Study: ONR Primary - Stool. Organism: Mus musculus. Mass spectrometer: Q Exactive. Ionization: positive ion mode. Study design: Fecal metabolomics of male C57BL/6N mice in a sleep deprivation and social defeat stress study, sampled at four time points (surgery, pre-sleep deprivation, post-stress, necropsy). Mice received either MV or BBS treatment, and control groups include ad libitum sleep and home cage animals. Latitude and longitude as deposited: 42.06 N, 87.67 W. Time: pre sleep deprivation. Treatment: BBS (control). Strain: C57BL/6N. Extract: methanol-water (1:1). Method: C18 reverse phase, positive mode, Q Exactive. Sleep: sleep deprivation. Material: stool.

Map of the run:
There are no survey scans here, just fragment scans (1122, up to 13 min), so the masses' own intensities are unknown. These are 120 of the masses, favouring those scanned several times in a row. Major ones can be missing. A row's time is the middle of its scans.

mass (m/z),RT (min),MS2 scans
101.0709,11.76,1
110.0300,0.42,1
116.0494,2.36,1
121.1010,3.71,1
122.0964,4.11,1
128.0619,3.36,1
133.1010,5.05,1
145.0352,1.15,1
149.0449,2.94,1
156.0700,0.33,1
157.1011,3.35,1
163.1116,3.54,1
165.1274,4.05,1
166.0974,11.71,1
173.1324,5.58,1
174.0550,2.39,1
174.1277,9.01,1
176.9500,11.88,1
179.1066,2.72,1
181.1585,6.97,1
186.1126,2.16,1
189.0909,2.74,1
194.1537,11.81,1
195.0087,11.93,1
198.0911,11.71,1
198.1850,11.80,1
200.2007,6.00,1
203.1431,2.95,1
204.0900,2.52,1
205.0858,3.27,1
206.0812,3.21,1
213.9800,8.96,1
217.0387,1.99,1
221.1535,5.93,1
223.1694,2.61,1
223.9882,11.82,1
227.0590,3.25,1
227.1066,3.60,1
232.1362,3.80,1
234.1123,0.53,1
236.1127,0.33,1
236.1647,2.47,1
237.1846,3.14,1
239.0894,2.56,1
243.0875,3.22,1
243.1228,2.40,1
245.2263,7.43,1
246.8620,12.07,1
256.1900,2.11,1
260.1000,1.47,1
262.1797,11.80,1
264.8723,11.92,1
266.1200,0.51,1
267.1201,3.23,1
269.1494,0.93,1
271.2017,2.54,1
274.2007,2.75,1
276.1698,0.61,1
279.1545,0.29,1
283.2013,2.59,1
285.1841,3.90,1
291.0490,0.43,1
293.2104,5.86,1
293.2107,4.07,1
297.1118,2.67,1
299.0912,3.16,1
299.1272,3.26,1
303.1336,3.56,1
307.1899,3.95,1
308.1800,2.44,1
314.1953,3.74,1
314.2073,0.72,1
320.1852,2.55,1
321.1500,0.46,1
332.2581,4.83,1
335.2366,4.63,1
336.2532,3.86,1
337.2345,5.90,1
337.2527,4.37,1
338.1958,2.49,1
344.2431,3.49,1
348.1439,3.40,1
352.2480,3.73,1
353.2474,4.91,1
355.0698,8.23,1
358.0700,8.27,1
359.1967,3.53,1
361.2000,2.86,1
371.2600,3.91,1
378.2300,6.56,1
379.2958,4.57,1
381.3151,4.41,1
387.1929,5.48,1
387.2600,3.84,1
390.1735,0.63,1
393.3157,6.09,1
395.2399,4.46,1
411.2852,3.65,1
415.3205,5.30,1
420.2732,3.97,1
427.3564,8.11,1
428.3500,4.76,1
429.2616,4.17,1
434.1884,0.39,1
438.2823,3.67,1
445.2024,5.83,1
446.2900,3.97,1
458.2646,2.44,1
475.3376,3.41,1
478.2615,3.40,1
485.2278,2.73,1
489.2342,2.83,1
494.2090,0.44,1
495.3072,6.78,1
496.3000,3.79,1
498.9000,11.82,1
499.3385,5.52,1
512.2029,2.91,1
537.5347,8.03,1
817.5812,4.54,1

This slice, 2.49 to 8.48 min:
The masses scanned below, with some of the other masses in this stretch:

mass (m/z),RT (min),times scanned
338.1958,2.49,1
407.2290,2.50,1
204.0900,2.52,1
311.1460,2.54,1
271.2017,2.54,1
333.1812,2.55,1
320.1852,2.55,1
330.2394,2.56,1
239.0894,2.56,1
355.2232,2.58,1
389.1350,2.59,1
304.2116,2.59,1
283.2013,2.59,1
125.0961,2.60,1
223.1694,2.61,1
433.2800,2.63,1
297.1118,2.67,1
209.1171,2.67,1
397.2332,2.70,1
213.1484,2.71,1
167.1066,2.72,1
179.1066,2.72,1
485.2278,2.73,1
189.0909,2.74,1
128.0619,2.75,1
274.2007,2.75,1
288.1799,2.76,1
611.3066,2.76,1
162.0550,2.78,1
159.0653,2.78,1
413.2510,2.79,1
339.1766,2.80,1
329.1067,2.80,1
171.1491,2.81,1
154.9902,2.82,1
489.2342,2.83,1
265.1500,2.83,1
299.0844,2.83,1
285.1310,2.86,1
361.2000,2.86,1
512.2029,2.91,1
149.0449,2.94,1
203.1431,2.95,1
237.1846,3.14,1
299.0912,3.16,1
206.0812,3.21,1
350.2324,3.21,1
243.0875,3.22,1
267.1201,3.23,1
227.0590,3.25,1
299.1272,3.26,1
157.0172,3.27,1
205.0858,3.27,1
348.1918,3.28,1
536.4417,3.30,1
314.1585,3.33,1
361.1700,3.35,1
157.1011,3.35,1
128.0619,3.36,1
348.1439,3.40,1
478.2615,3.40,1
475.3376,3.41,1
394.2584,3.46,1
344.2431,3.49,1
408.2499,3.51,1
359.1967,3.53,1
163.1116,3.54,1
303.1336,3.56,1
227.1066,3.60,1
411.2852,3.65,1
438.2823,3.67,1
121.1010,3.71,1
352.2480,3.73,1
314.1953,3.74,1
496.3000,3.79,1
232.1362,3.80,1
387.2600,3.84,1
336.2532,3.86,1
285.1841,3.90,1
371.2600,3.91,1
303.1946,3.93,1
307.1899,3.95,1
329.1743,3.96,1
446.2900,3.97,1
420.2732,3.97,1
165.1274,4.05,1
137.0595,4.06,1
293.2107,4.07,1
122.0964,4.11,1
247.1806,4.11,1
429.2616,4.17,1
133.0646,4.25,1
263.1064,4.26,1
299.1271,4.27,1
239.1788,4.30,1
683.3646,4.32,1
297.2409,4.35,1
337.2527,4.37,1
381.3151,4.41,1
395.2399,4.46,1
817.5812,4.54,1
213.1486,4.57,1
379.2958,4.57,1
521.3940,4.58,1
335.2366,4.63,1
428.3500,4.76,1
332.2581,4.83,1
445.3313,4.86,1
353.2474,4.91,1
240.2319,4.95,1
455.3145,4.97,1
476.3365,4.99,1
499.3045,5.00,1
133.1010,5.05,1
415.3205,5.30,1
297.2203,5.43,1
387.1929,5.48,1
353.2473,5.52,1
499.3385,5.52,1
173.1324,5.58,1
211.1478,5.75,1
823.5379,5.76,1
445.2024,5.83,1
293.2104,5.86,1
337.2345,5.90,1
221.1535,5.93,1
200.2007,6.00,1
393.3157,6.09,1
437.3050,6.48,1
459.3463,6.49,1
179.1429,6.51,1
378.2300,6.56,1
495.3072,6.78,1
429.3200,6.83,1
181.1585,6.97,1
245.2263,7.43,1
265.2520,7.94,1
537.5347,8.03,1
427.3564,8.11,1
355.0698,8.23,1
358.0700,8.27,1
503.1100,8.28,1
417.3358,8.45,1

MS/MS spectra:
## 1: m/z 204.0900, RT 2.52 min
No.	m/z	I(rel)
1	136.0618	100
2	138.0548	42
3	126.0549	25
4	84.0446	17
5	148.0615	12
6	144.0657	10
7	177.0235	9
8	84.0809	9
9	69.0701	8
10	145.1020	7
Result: By mass alone: 138.0548 C7H8NO2+, 84.0809 C5H10N+, 84.0446 C4H6NO+, 69.0701 C5H9+.

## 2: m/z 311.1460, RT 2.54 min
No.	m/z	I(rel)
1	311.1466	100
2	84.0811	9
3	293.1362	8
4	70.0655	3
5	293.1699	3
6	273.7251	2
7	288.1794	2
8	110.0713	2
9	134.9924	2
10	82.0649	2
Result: Neutral losses: H2O to 293.1362. Candidate ion formulas, none certain: C12H19N6O4+, score 0.83. Top candidate: [M+H]+ of C12H18N6O4. Under C12H19N6O4+: assigned product ions: 293.1362 C12H17N6O3+, 110.0713 C5H8N3+, 84.0811 C5H10N+, 82.0649 C5H8N+, 70.0655 C4H8N+.

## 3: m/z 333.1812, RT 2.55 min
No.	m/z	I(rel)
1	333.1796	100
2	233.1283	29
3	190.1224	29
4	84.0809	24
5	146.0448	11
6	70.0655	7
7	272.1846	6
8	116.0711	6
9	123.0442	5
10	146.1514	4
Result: Best ion formula, uncertain: C18H25N2O4+. A better scan would help confirm this.
Fragment ions: 333.1796 C18H25N2O4+ (precursor) | 233.1283 C13H17N2O2+ | 190.1224 C12H16NO+ | 146.0448 C5H8NO4+ | 123.0442 C7H7O2+ | 116.0711 C5H10NO2+ | 84.0809 C5H10N+ | 70.0655 C4H8N+

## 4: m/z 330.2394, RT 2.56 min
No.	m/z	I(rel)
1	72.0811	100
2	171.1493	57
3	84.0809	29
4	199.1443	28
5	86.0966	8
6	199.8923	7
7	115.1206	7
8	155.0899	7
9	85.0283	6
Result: C16H32N3O4+; most likely C16H31N3O4 as [M+H]+. No structure assigned.
Chance of each structure for C16H31N3O4 [M+H]+: Val-Val-Leu, CC(C)CC(NC(=O)C(NC(=O)C(N)C(C)C)C(C)C)C(=O)O, p=0.29 | Val-Val-Ile, CCC(C)C(NC(=O)C(NC(=O)C(N)C(C)C)C(C)C)C(=O)O, p=0.18 | other, p=0.53
Fragment ions: 199.1443 C10H19N2O2+ | 171.1493 C9H19N2O+ | 86.0966 C5H12N+ | 85.0283 C4H5O2+ | 84.0809 C5H10N+ | 72.0811 C4H10N+

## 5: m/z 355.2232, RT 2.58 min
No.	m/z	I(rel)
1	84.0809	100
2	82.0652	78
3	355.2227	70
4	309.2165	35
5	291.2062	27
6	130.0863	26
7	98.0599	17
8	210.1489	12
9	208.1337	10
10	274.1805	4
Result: Best ion formula, uncertain: C18H31N2O5+. A better scan would help confirm this.
Fragment ions: 355.2227 C18H31N2O5+ (precursor) | 309.2165 C17H29N2O3+ (loss of CH2O2) | 291.2062 C17H27N2O2+ (loss of CH2O2 + H2O) | 274.1805 C17H24NO2+ | 210.1489 C12H20NO2+ | 208.1337 C12H18NO2+ | 130.0863 C6H12NO2+ | 98.0599 C5H8NO+ | 84.0809 C5H10N+ | 82.0652 C5H8N+

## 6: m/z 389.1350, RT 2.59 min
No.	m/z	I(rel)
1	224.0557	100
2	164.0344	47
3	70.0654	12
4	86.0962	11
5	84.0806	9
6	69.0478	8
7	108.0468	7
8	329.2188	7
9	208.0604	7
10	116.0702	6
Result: By mass alone: 116.0702 C5H10NO2+, 86.0962 C5H12N+, 84.0806 C5H10N+, 70.0654 C4H8N+. Candidate ion formulas, none certain: C19H21N2O7+, score 0.23; C14H26N2NaO7S+, score 0.14.

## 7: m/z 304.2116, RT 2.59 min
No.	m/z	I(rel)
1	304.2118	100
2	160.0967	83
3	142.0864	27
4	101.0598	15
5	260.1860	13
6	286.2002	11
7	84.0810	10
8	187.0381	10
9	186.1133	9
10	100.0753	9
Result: C15H30NO5+; most likely C15H29NO5 as [M+H]+. No structure assigned. A better scan would help confirm this.
Fragment ions: 304.2118 C15H30NO5+ (precursor) | 286.2002 C15H28NO4+ (loss of H2O) | 260.1860 C13H26NO4+ (loss of C2H4O) | 186.1133 C9H16NO3+ | 160.0967 C7H14NO3+ | 142.0864 C7H12NO2+ | 101.0598 C5H9O2+ | 100.0753 C5H10NO+ | 84.0810 C5H10N+

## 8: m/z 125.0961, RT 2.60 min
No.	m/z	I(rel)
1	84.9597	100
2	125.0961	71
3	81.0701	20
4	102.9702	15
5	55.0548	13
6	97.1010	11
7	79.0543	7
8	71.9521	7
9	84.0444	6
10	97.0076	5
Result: C8H13O+; most likely C8H12O as [M+H]+. No structure assigned.

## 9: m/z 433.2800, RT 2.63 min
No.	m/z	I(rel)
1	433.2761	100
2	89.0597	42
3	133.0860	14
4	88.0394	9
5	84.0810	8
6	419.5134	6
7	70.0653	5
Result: By mass alone: 133.0860 C6H13O3+, 89.0597 C4H9O2+, 88.0394 C3H6NO2+, 84.0810 C5H10N+, 70.0653 C4H8N+.

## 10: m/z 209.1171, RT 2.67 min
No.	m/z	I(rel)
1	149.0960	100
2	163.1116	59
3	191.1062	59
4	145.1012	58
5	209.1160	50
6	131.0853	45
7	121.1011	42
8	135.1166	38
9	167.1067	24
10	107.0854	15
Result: [M+H-H2O]+ of C12H18O4; a weak lead is 12-hydroxyjasmonic acid, O=C(O)CC1CCC(=O)C1CC=CCCO or something close to it.
Chance of each structure for C12H18O4 [M+H-H2O]+: 12-hydroxyjasmonic acid, O=C(O)CC1CCC(=O)C1CC=CCCO, p=0.22 | 4'-hydroxyjasmonic acid, CC(O)C=CCC1C(=O)CCC1CC(=O)O, p=0.06 | other, p=0.72
Fragment ions: 209.1160 C12H17O3+ (precursor) | 191.1062 C12H15O2+ (loss of H2O) | 167.1067 C10H15O2+ (loss of C2H2O) | 163.1116 C11H15O+ (loss of CH2O2) | 149.0960 C10H13O+ (loss of C2H4O2) | 145.1012 C11H13+ (loss of CH2O2 + H2O) | 135.1166 C10H15+ (loss of C2H2O3) | 131.0853 C10H11+ (loss of C2H6O3) | 121.1011 C9H13+ (loss of C3H4O3) | 107.0854 C8H11+

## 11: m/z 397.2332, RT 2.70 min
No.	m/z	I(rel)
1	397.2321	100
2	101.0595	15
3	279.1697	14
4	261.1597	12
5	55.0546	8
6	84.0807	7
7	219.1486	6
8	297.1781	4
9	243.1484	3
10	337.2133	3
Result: Neutral losses: C2H4O2 to 337.2133. Candidate ion formulas, none certain: C20H33N2O6+, score 0.60. Top candidate: [M+H]+ of C20H32N2O6. Under C20H33N2O6+: assigned ions: 337.2133 C18H29N2O4+, 279.1697 C15H23N2O3+, 261.1597 C15H21N2O2+, 219.1486 C13H19N2O+, 101.0595 C5H9O2+, 84.0807 C5H10N+, 55.0546 C4H7+.

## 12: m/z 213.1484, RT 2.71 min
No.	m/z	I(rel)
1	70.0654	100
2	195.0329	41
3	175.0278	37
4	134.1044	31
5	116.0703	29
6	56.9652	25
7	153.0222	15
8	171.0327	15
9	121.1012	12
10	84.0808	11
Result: By mass alone: 121.1012 C9H13+.

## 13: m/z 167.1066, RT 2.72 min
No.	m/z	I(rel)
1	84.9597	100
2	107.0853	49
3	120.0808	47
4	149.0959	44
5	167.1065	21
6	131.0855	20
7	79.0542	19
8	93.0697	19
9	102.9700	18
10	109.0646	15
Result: Neutral losses: H2O to 149.0959, 2 H2O to 131.0855, C2H4O2 to 107.0853. By mass alone: 149.0959 C10H13O+, 120.0808 C8H10N+, 109.0646 C7H9O+, 107.0853 C8H11+, 93.0697 C7H9+, 79.0542 C6H7+.

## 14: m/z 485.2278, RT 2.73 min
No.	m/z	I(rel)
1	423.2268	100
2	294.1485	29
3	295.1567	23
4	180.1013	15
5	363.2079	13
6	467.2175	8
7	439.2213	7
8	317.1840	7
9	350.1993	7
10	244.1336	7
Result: The ion is best explained as C26H33N2O7+.
Fragment ions: 467.2175 C26H31N2O6+ (loss of H2O) | 439.2213 C25H31N2O5+ (loss of CH2O2) | 423.2268 C25H31N2O4+ (loss of CH2O3) | 363.2079 C23H27N2O2+ | 295.1567 C19H21NO2+• | 294.1485 C19H20NO2+ | 244.1336 C15H18NO2+ | 180.1013 C10H14NO2+

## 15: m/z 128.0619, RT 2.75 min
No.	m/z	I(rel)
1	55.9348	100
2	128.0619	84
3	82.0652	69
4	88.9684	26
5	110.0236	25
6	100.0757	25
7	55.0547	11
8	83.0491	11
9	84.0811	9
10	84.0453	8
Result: Reads as inorganic or metal-containing ion. A better scan would help confirm this.

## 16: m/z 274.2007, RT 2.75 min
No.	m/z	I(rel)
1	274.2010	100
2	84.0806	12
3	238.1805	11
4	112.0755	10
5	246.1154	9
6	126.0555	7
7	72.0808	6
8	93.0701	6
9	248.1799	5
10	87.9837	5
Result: Best ion formula, uncertain: C14H28NO4+.
Fragment ions: 274.2010 C14H28NO4+ (precursor) | 238.1805 C14H24NO2+ (loss of 2 H2O) | 126.0555 C6H8NO2+ | 112.0755 C6H10NO+ | 93.0701 C7H9+ | 84.0806 C5H10N+ | 72.0808 C4H10N+

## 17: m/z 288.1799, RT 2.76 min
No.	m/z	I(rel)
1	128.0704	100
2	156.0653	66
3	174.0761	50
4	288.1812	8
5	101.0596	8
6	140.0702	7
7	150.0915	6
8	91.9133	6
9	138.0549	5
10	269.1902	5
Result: C14H26NO5+; most likely C14H25NO5 as [M+H]+. No structure assigned. Likely class: Carboxylic acids and derivatives.
Fragment ions: 288.1812 C14H26NO5+ (precursor) | 174.0761 C7H12NO4+ | 156.0653 C7H10NO3+ | 150.0915 C9H12NO+ | 140.0702 C7H10NO2+ | 138.0549 C7H8NO2+ | 128.0704 C6H10NO2+ | 101.0596 C5H9O2+

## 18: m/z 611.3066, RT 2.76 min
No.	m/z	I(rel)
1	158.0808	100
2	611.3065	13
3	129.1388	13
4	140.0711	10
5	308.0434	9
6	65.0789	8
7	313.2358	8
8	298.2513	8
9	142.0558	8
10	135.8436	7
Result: By mass alone: 140.0711 C7H10NO2+, 129.1388 C7H17N2+.

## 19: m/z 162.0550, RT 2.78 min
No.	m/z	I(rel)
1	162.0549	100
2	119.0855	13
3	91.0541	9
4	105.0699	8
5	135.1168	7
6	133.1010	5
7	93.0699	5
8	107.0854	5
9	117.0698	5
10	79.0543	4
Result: Best ion formula, uncertain: C9H8NO2+.

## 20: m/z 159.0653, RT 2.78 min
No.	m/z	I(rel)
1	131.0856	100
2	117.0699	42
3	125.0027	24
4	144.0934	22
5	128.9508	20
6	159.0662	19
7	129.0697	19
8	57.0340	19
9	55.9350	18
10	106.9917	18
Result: By mass alone: 57.0340 C3H5O+.

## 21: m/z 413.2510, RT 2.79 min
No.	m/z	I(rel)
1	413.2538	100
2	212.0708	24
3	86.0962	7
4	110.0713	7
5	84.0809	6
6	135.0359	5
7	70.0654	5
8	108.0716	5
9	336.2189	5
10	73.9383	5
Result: By mass alone: 110.0713 C5H8N3+, 86.0962 C5H12N+, 84.0809 C5H10N+, 70.0654 C4H8N+.

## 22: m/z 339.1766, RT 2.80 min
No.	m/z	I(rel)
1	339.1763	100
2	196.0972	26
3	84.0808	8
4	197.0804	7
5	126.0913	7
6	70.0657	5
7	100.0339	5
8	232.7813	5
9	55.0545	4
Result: By mass alone: 126.0913 C7H12NO+, 84.0808 C5H10N+, 70.0657 C4H8N+, 55.0545 C4H7+. Candidate ion formulas, none certain: C13H27N2O8+, score 0.22.

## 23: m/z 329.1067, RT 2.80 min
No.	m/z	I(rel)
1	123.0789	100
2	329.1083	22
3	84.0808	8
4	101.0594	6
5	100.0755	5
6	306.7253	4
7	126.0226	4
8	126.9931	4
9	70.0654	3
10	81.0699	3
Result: By mass alone: 100.0755 C5H10NO+, 84.0808 C5H10N+.

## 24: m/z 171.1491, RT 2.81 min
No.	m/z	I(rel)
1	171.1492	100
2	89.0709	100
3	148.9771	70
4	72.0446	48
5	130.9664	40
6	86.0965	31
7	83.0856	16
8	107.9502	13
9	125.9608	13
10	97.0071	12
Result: Tentatively 3-Cyclohexyl-1,1-dimethylurea, CN(C)C(=O)NC1CCCCC1 (C9H18N2O, [M+H]+).
Chance of each structure for C9H18N2O [M+H]+: 3-Cyclohexyl-1,1-dimethylurea, CN(C)C(=O)NC1CCCCC1, p=0.58 | other, p=0.42
Fragment ions: 171.1492 C9H19N2O+ (precursor) | 89.0709 C3H9N2O+ (loss of C6H10) | 86.0965 C5H12N+ (loss of C4H7NO) | 83.0856 C6H11+ (loss of C3H8N2O) | 72.0446 C3H6NO+ (loss of C6H13N)

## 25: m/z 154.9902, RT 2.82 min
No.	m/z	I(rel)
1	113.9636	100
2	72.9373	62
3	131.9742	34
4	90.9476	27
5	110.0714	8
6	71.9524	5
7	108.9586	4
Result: Reads as inorganic or metal-containing ion.

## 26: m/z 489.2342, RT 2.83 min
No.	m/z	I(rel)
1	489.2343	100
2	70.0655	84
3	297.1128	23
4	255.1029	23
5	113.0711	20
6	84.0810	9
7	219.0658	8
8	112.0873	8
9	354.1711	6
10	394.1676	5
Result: By mass alone: 113.0711 C5H9N2O+, 84.0810 C5H10N+, 70.0655 C4H8N+.

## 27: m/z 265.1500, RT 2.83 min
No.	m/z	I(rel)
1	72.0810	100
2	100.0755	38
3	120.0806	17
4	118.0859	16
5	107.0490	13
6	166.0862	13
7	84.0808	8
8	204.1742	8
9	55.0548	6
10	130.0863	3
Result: By mass alone: 118.0859 C5H12NO2+, 100.0755 C5H10NO+, 84.0808 C5H10N+, 72.0810 C4H10N+, 55.0548 C4H7+. Candidate ion formulas, none certain: C9H21N4O5+, score 0.24.

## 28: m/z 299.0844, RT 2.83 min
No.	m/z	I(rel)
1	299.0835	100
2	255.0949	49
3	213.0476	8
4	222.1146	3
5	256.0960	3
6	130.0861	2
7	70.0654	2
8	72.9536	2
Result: Neutral losses: CO2 to 255.0949. Candidate ion formulas, none certain: C16H15N2O2S+, score 0.71; C10H16N2NaO7+, score 0.29. Top candidate: [M+H]+ of C16H14N2O2S. Under C16H15N2O2S+: peaks explained: 255.0949 C15H15N2S+, 213.0476 C12H9N2S+, 70.0654 C4H8N+.

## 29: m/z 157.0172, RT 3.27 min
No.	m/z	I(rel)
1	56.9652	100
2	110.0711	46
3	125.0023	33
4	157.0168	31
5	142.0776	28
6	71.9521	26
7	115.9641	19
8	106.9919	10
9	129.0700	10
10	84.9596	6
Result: Reads as inorganic or metal-containing ion. A better scan would help confirm this.

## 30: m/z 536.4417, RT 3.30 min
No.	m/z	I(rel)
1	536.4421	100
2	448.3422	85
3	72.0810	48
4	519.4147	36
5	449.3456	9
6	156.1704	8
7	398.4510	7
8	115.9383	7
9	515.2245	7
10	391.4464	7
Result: C31H58N3O4+; most likely C31H57N3O4 as [M+H]+. No structure assigned.
Chance of each structure for C31H57N3O4 [M+H]+: CC(CCC(=O)NCCCNCCCCN)C1CCC2C3C(O)C(O)C4CC(O)CCC4(C)C3CCC12C (in silico), p=0.16 | Spermidine-CA, CC(CCC(=O)NCCCNCCCCN)C1CCC2C3C(O)CC4CC(O)CCC4(C)C3CC(O)C12C (in silico), p=0.03 | other, p=0.81
Fragment ions: 536.4421 C31H58N3O4+ (precursor) | 519.4147 C31H55N2O4+ (loss of NH3) | 448.3422 C27H46NO4+ (loss of C4H12N2) | 72.0810 C4H10N+

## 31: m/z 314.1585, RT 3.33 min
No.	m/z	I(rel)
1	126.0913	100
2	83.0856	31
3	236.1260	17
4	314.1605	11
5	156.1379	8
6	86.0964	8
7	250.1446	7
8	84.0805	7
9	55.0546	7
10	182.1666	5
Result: The ion is C15H24NO6+.
Fragment ions: 314.1605 C15H24NO6+ (precursor) | 250.1446 C14H20NO3+ (loss of CH2O2 + H2O) | 156.1379 C9H18NO+ | 126.0913 C7H12NO+ | 86.0964 C5H12N+ | 84.0805 C5H10N+ | 83.0856 C6H11+ | 55.0546 C4H7+

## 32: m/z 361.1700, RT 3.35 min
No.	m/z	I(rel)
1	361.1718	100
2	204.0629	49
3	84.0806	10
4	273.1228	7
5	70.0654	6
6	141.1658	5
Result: By mass alone: 84.0806 C5H10N+, 70.0654 C4H8N+.

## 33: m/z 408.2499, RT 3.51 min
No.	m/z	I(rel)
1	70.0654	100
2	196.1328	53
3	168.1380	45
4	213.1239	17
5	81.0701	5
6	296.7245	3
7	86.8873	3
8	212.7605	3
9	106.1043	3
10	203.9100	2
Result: C21H34N3O5+; most likely C21H33N3O5 as [M+H]+. No structure assigned.
Chance of each structure for C21H33N3O5 [M+H]+: CC(C)CCC(=O)N1CCCC1C(=O)N1CCCC1C(=O)N1CCCC1C(=O)O (in silico), p=0.20 | other, p=0.80
Fragment ions: 213.1239 C10H17N2O3+ | 196.1328 C11H18NO2+ | 168.1380 C10H18NO+ | 81.0701 C6H9+ | 70.0654 C4H8N+

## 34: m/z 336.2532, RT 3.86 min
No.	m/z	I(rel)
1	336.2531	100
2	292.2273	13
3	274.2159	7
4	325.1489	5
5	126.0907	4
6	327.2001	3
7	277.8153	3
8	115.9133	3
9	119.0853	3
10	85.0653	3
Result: The ion is C20H34NO3+.
Fragment ions: 336.2531 C20H34NO3+ (precursor) | 292.2273 C18H30NO2+ (loss of C2H4O) | 274.2159 C18H28NO+ (loss of C2H6O2) | 126.0907 C7H12NO+ | 119.0853 C9H11+ | 85.0653 C5H9O+

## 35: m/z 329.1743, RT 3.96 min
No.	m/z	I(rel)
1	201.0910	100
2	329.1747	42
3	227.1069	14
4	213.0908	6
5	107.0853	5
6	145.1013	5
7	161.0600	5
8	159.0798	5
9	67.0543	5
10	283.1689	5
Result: The ion is C20H25O4+.
Fragment ions: 329.1747 C20H25O4+ (precursor) | 283.1689 C19H23O2+ (loss of CH2O2) | 227.1069 C15H15O2+ | 213.0908 C14H13O2+ | 201.0910 C13H13O2+ | 161.0600 C10H9O2+ | 159.0798 C11H11O+ | 145.1013 C11H13+ | 107.0853 C8H11+ | 67.0543 C5H7+

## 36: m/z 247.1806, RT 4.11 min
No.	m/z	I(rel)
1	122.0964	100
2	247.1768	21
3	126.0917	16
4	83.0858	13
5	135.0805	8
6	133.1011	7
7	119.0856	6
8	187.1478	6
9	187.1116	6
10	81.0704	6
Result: The ion is C15H23N2O+.
Fragment ions: 187.1478 C14H19+ (loss of CH4N2O) | 187.1116 C13H15O+ (loss of C2H8N2) | 135.0805 C9H11O+ | 133.1011 C10H13+ | 126.0917 C7H12NO+ | 122.0964 C8H12N+ | 119.0856 C9H11+ | 83.0858 C6H11+ | 81.0704 C6H9+

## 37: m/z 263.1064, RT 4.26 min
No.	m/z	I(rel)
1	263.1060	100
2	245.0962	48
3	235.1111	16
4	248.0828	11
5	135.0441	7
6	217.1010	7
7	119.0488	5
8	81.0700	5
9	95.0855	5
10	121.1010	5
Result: The ion is C18H15O2+.
Fragment ions: 263.1060 C18H15O2+ (precursor) | 248.0828 C17H12O2+• | 245.0962 C18H13O+ (loss of H2O) | 235.1111 C17H15O+ (loss of CO) | 217.1010 C17H13+ (loss of CH2O2) | 135.0441 C8H7O2+ | 119.0488 C8H7O+ | 81.0700 C6H9+

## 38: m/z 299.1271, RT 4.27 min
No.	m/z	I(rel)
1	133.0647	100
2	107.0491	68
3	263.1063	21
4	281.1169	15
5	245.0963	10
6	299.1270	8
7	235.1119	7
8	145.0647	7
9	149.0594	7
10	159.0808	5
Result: [M+H]+, C18H18O4, O=C1OCC(Cc2cccc(O)c2)C1Cc1cccc(O)c1, Enterolactone [level 2].
Fragment ions: 299.1270 C18H19O4+ (precursor) | 281.1169 C18H17O3+ (loss of H2O) | 263.1063 C18H15O2+ (loss of 2 H2O) | 245.0963 C18H13O+ (loss of 3 H2O) | 235.1119 C17H15O+ (loss of CH2O2 + H2O) | 159.0808 C11H11O+ | 149.0594 C9H9O2+ | 145.0647 C10H9O+ | 133.0647 C9H9O+ | 107.0491 C7H7O+ (piece *Cc1cccc(O)c1)

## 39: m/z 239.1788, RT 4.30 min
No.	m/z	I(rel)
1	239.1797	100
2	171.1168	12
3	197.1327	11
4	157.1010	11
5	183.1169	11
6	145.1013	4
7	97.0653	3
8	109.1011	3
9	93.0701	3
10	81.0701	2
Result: The ion is C18H23+.
Fragment ions: 239.1797 C18H23+ (precursor) | 197.1327 C15H17+ (loss of C3H6) | 183.1169 C14H15+ (loss of C4H8) | 171.1168 C13H15+ (loss of C5H8) | 157.1010 C12H13+ (loss of C6H10) | 145.1013 C11H13+ (loss of C7H10) | 109.1011 C8H13+ | 93.0701 C7H9+ | 81.0701 C6H9+

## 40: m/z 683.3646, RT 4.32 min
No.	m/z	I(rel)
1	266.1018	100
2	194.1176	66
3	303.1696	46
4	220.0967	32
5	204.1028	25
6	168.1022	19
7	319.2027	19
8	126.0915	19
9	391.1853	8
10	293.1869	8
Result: By mass alone: 168.1022 C9H14NO2+, 126.0915 C7H12NO+.

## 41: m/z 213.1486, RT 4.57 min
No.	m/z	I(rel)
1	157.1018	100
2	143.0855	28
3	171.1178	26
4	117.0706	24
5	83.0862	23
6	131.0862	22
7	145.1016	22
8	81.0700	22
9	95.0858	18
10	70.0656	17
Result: By mass alone: 95.0858 C7H11+, 83.0862 C6H11+, 81.0700 C6H9+.

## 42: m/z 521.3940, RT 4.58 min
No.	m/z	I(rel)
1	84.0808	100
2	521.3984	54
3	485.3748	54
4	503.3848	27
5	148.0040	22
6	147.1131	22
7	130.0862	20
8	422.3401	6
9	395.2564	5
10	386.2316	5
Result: C30H52N2O5, [M+H]+: Lys-CDCA or an isomer (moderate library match). C1CC2C3C(O)CC4CC(O)CCC4(C)C3CCC2(C)C1C(C)CCC(=O)NC(CCCCN)C(=O)O Could also be CC(CCC(=O)NCCCCC(N)C(=O)O)C1CCC2C3CCC4CC(O)CCC4(C)C3CC(O)C12C.
Fragment ions: 521.3984 C30H53N2O5+ (precursor) | 503.3848 C30H51N2O4+ (loss of H2O) | 485.3748 C30H49N2O3+ (loss of 2 H2O) | 422.3401 C29H44NO+ | 147.1131 C6H15N2O2+ | 130.0862 C6H12NO2+ | 84.0808 C5H10N+

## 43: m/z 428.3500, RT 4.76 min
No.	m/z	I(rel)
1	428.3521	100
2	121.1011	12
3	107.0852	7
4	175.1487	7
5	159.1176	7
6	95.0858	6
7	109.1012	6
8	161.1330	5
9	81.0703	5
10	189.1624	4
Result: The ion is C28H46NO2+.
Fragment ions: 428.3521 C28H46NO2+ (precursor) | 175.1487 C13H19+ | 161.1330 C12H17+ | 159.1176 C12H15+ | 121.1011 C9H13+ | 109.1012 C8H13+ | 107.0852 C8H11+ | 95.0858 C7H11+ | 81.0703 C6H9+

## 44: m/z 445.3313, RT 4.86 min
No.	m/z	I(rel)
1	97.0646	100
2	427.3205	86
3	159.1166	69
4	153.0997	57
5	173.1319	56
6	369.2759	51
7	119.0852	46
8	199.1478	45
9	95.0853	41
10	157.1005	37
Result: C28H45O4+; most likely C28H44O4 as [M+H]+. No structure assigned.
Fragment ions: 427.3205 C28H43O3+ (loss of H2O) | 199.1478 C15H19+ | 173.1319 C13H17+ | 159.1166 C12H15+ | 157.1005 C12H13+ | 119.0852 C9H11+ | 97.0646 C6H9O+ | 95.0853 C7H11+

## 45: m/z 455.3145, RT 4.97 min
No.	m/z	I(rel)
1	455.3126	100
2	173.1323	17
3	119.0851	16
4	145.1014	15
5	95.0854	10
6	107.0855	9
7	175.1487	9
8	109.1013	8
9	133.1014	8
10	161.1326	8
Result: Level 3: related to the [M+H]+ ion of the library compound, CC1(C(=O)O)CCC2(C)CCC3(C)C(=C2C1)CC(=O)C1C2(C)CCC(=O)C(C)(C)C2CCC13C, with -CH2 (-14.0157 Da). So [M+H]+ of C29H42O4. Treat the relationship as a lead only.
Fragment ions: 455.3126 C29H43O4+ (precursor) | 175.1487 C13H19+ | 173.1323 C13H17+ | 161.1326 C12H17+ | 145.1014 C11H13+ | 133.1014 C10H13+ | 119.0851 C9H11+ | 109.1013 C8H13+ | 107.0855 C8H11+ | 95.0854 C7H11+

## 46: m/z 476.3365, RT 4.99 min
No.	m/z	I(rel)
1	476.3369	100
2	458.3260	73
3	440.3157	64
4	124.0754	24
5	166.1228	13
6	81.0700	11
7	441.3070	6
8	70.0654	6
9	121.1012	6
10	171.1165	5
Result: The ion is C28H46NO5+.
Fragment ions: 476.3369 C28H46NO5+ (precursor) | 458.3260 C28H44NO4+ (loss of H2O) | 440.3157 C28H42NO3+ (loss of 2 H2O) | 171.1165 C13H15+ | 166.1228 C10H16NO+ | 124.0754 C7H10NO+ | 121.1012 C9H13+ | 81.0700 C6H9+ | 70.0654 C4H8N+

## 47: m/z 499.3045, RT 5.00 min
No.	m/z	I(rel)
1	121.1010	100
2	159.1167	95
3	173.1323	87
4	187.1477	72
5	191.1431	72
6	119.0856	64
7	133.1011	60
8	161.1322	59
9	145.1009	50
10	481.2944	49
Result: The ion is C30H43O6+.
Fragment ions: 481.2944 C30H41O5+ (loss of H2O) | 191.1431 C13H19O+ | 187.1477 C14H19+ | 173.1323 C13H17+ | 161.1322 C12H17+ | 159.1167 C12H15+ | 145.1009 C11H13+ | 133.1011 C10H13+ | 121.1010 C9H13+ | 119.0856 C9H11+

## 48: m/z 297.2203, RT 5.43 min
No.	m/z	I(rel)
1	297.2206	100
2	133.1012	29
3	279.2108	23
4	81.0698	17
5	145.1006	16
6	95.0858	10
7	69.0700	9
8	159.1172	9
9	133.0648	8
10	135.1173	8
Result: Best ion formula, uncertain: C21H29O+.
Fragment ions: 297.2206 C21H29O+ (precursor) | 279.2108 C21H27+ (loss of H2O) | 159.1172 C12H15+ | 145.1006 C11H13+ | 135.1173 C10H15+ | 133.1012 C10H13+ | 133.0648 C9H9O+ | 95.0858 C7H11+ | 81.0698 C6H9+ | 69.0700 C5H9+

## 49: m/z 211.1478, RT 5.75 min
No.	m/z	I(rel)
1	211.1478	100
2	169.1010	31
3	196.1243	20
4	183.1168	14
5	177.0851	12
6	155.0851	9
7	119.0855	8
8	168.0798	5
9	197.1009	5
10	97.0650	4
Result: The ion is C16H19+.
Fragment ions: 211.1478 C16H19+ (precursor) | 196.1243 C15H16+• | 183.1168 C14H15+ (loss of C2H4) | 169.1010 C13H13+ (loss of C3H6) | 155.0851 C12H11+ (loss of C4H8) | 119.0855 C9H11+ (loss of C7H8)

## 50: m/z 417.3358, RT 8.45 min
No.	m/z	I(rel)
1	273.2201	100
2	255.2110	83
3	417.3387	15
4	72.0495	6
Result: [M+H]+ of C27H44O3; a weak lead is Tigogenin, CC1CCC2(OC1)OC1CC3C4CCC5CC(O)CCC5(C)C4CCC3(C)C1C2C or something close to it.
Chance of each structure for C27H44O3 [M+H]+: Tigogenin, CC1CCC2(OC1)OC1CC3C4CCC5CC(O)CCC5(C)C4CCC3(C)C1C2C, p=0.41 | CC1=C(CCC(C)CO)OC2CC3C4CCC5CC(O)CCC5(C)C4CCC3(C)C12, p=0.22 | CC1CCC2(OC1)OC1CC3C4CCC5CCCCC5(C)C4CC(O)C3(C)C1C2C, p=0.06 | CC1CCC2(OC1)OC1CC3C4CCC5CCC(O)CC5(C)C4CCC3(C)C1C2C, p=0.03 | other, p=0.28
Fragment ions: 417.3387 C27H45O3+ (precursor) | 273.2201 C19H29O+ | 255.2110 C19H27+

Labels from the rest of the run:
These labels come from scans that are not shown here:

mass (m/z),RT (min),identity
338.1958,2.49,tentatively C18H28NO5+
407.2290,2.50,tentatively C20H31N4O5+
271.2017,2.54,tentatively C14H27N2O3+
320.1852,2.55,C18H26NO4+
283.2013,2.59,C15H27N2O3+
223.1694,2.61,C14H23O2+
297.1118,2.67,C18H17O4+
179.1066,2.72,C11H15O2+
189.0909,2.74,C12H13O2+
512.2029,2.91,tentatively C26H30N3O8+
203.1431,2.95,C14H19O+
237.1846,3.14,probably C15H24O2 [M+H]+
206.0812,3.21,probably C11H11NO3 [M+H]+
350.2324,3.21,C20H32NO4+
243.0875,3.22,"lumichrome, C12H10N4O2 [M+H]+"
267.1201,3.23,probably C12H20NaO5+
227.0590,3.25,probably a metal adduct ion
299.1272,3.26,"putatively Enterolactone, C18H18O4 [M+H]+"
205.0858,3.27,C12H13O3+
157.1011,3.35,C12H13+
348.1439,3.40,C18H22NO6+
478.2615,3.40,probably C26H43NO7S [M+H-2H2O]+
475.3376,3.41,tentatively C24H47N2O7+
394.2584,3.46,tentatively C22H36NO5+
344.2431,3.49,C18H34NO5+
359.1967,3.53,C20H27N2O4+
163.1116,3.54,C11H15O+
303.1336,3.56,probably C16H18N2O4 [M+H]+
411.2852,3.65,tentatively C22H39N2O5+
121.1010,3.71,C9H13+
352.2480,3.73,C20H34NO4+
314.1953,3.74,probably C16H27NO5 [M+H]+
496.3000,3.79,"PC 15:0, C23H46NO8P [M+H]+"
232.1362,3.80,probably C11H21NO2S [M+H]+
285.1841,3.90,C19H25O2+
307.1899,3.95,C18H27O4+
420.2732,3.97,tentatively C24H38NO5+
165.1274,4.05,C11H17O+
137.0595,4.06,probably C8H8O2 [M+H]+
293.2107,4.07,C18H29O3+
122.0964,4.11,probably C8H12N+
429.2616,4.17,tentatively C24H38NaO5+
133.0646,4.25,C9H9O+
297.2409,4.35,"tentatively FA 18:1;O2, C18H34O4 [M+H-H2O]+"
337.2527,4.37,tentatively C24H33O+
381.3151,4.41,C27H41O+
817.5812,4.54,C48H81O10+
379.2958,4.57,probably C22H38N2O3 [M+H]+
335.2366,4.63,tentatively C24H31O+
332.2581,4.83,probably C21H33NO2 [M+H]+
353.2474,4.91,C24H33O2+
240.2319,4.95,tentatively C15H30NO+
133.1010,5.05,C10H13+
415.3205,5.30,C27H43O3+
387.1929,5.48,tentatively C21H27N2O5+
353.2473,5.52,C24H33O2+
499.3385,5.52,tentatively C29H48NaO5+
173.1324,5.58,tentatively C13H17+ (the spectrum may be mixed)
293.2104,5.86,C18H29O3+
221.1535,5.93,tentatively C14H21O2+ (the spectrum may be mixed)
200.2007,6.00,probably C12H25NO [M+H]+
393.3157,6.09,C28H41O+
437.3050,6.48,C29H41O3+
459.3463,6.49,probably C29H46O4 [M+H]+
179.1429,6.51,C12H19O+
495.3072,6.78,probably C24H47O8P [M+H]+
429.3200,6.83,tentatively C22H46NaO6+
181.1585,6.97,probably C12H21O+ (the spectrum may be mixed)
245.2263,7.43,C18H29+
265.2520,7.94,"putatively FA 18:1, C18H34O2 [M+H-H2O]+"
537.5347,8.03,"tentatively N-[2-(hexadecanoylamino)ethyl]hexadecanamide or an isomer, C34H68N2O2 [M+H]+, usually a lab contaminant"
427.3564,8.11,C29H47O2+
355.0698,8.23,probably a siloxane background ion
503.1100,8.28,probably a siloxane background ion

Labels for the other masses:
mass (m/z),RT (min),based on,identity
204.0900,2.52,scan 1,unknown
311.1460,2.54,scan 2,unknown
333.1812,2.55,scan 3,tentatively C18H25N2O4+
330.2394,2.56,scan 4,probably C16H31N3O4 [M+H]+
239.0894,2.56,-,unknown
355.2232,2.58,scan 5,tentatively C18H31N2O5+
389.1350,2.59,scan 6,unknown
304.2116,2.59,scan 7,probably C15H29NO5 [M+H]+
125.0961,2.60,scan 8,probably C8H12O [M+H]+
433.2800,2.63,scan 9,unknown
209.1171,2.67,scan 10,"tentatively 12-hydroxyjasmonic acid or an isomer, C12H18O4 [M+H-H2O]+"
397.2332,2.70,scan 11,unknown
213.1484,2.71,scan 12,unknown
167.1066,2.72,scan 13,unknown
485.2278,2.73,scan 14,C26H33N2O7+
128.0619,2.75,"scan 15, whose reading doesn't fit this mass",unknown
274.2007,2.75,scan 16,tentatively C14H28NO4+
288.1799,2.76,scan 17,probably C14H25NO5 [M+H]+
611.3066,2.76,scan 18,unknown
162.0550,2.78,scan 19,tentatively C9H8NO2+
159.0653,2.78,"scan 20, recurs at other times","unknown (perhaps background, or a peak's tail)"
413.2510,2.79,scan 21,unknown
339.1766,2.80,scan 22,unknown
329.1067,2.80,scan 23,unknown
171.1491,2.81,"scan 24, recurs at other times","tentatively 3-Cyclohexyl-1,1-dimethylurea, C9H18N2O [M+H]+ (perhaps background, or a peak's tail)"
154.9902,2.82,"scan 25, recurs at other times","probably an inorganic or metal-containing ion (perhaps background, or a peak's tail)"
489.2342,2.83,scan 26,unknown
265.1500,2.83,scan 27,unknown
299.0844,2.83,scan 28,unknown
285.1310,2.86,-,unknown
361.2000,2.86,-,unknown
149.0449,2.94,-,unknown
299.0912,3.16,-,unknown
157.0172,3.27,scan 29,probably an inorganic or metal-containing ion
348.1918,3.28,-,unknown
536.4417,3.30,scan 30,probably C31H57N3O4 [M+H]+
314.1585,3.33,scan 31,C15H24NO6+
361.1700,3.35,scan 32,unknown
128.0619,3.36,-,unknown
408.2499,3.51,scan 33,probably C21H33N3O5 [M+H]+
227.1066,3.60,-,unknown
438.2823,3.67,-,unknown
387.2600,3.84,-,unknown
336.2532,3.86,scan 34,C20H34NO3+
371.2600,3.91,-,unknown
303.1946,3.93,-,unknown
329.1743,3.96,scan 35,C20H25O4+
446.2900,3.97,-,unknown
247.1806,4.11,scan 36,C15H23N2O+
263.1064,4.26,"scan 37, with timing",probably [M+H-2H2O]+ of the molecule that gives 299.1271 (putatively Enterolactone)
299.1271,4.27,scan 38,"putatively Enterolactone, C18H18O4 [M+H]+"
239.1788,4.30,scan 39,C18H23+
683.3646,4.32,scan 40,unknown
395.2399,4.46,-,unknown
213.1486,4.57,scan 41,unknown
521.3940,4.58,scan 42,"tentatively Lys-CDCA or an isomer, C30H52N2O5 [M+H]+"
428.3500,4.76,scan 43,C28H46NO2+
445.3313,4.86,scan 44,probably C28H44O4 [M+H]+
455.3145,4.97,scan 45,probably C29H42O4 [M+H]+
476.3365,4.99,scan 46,C28H46NO5+
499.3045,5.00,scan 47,C30H43O6+
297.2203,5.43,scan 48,tentatively C21H29O+
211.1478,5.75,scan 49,C16H19+
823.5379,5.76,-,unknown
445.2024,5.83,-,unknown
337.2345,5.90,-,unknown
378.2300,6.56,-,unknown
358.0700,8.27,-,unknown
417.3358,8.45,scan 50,"tentatively Tigogenin or an isomer, C27H44O3 [M+H]+"

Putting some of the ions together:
- At 4.27 min, 2 masses probably come from one molecule, putatively Enterolactone (C18H18O4): 299.1271 [M+H]+ and 263.1064 [M+H-2H2O]+.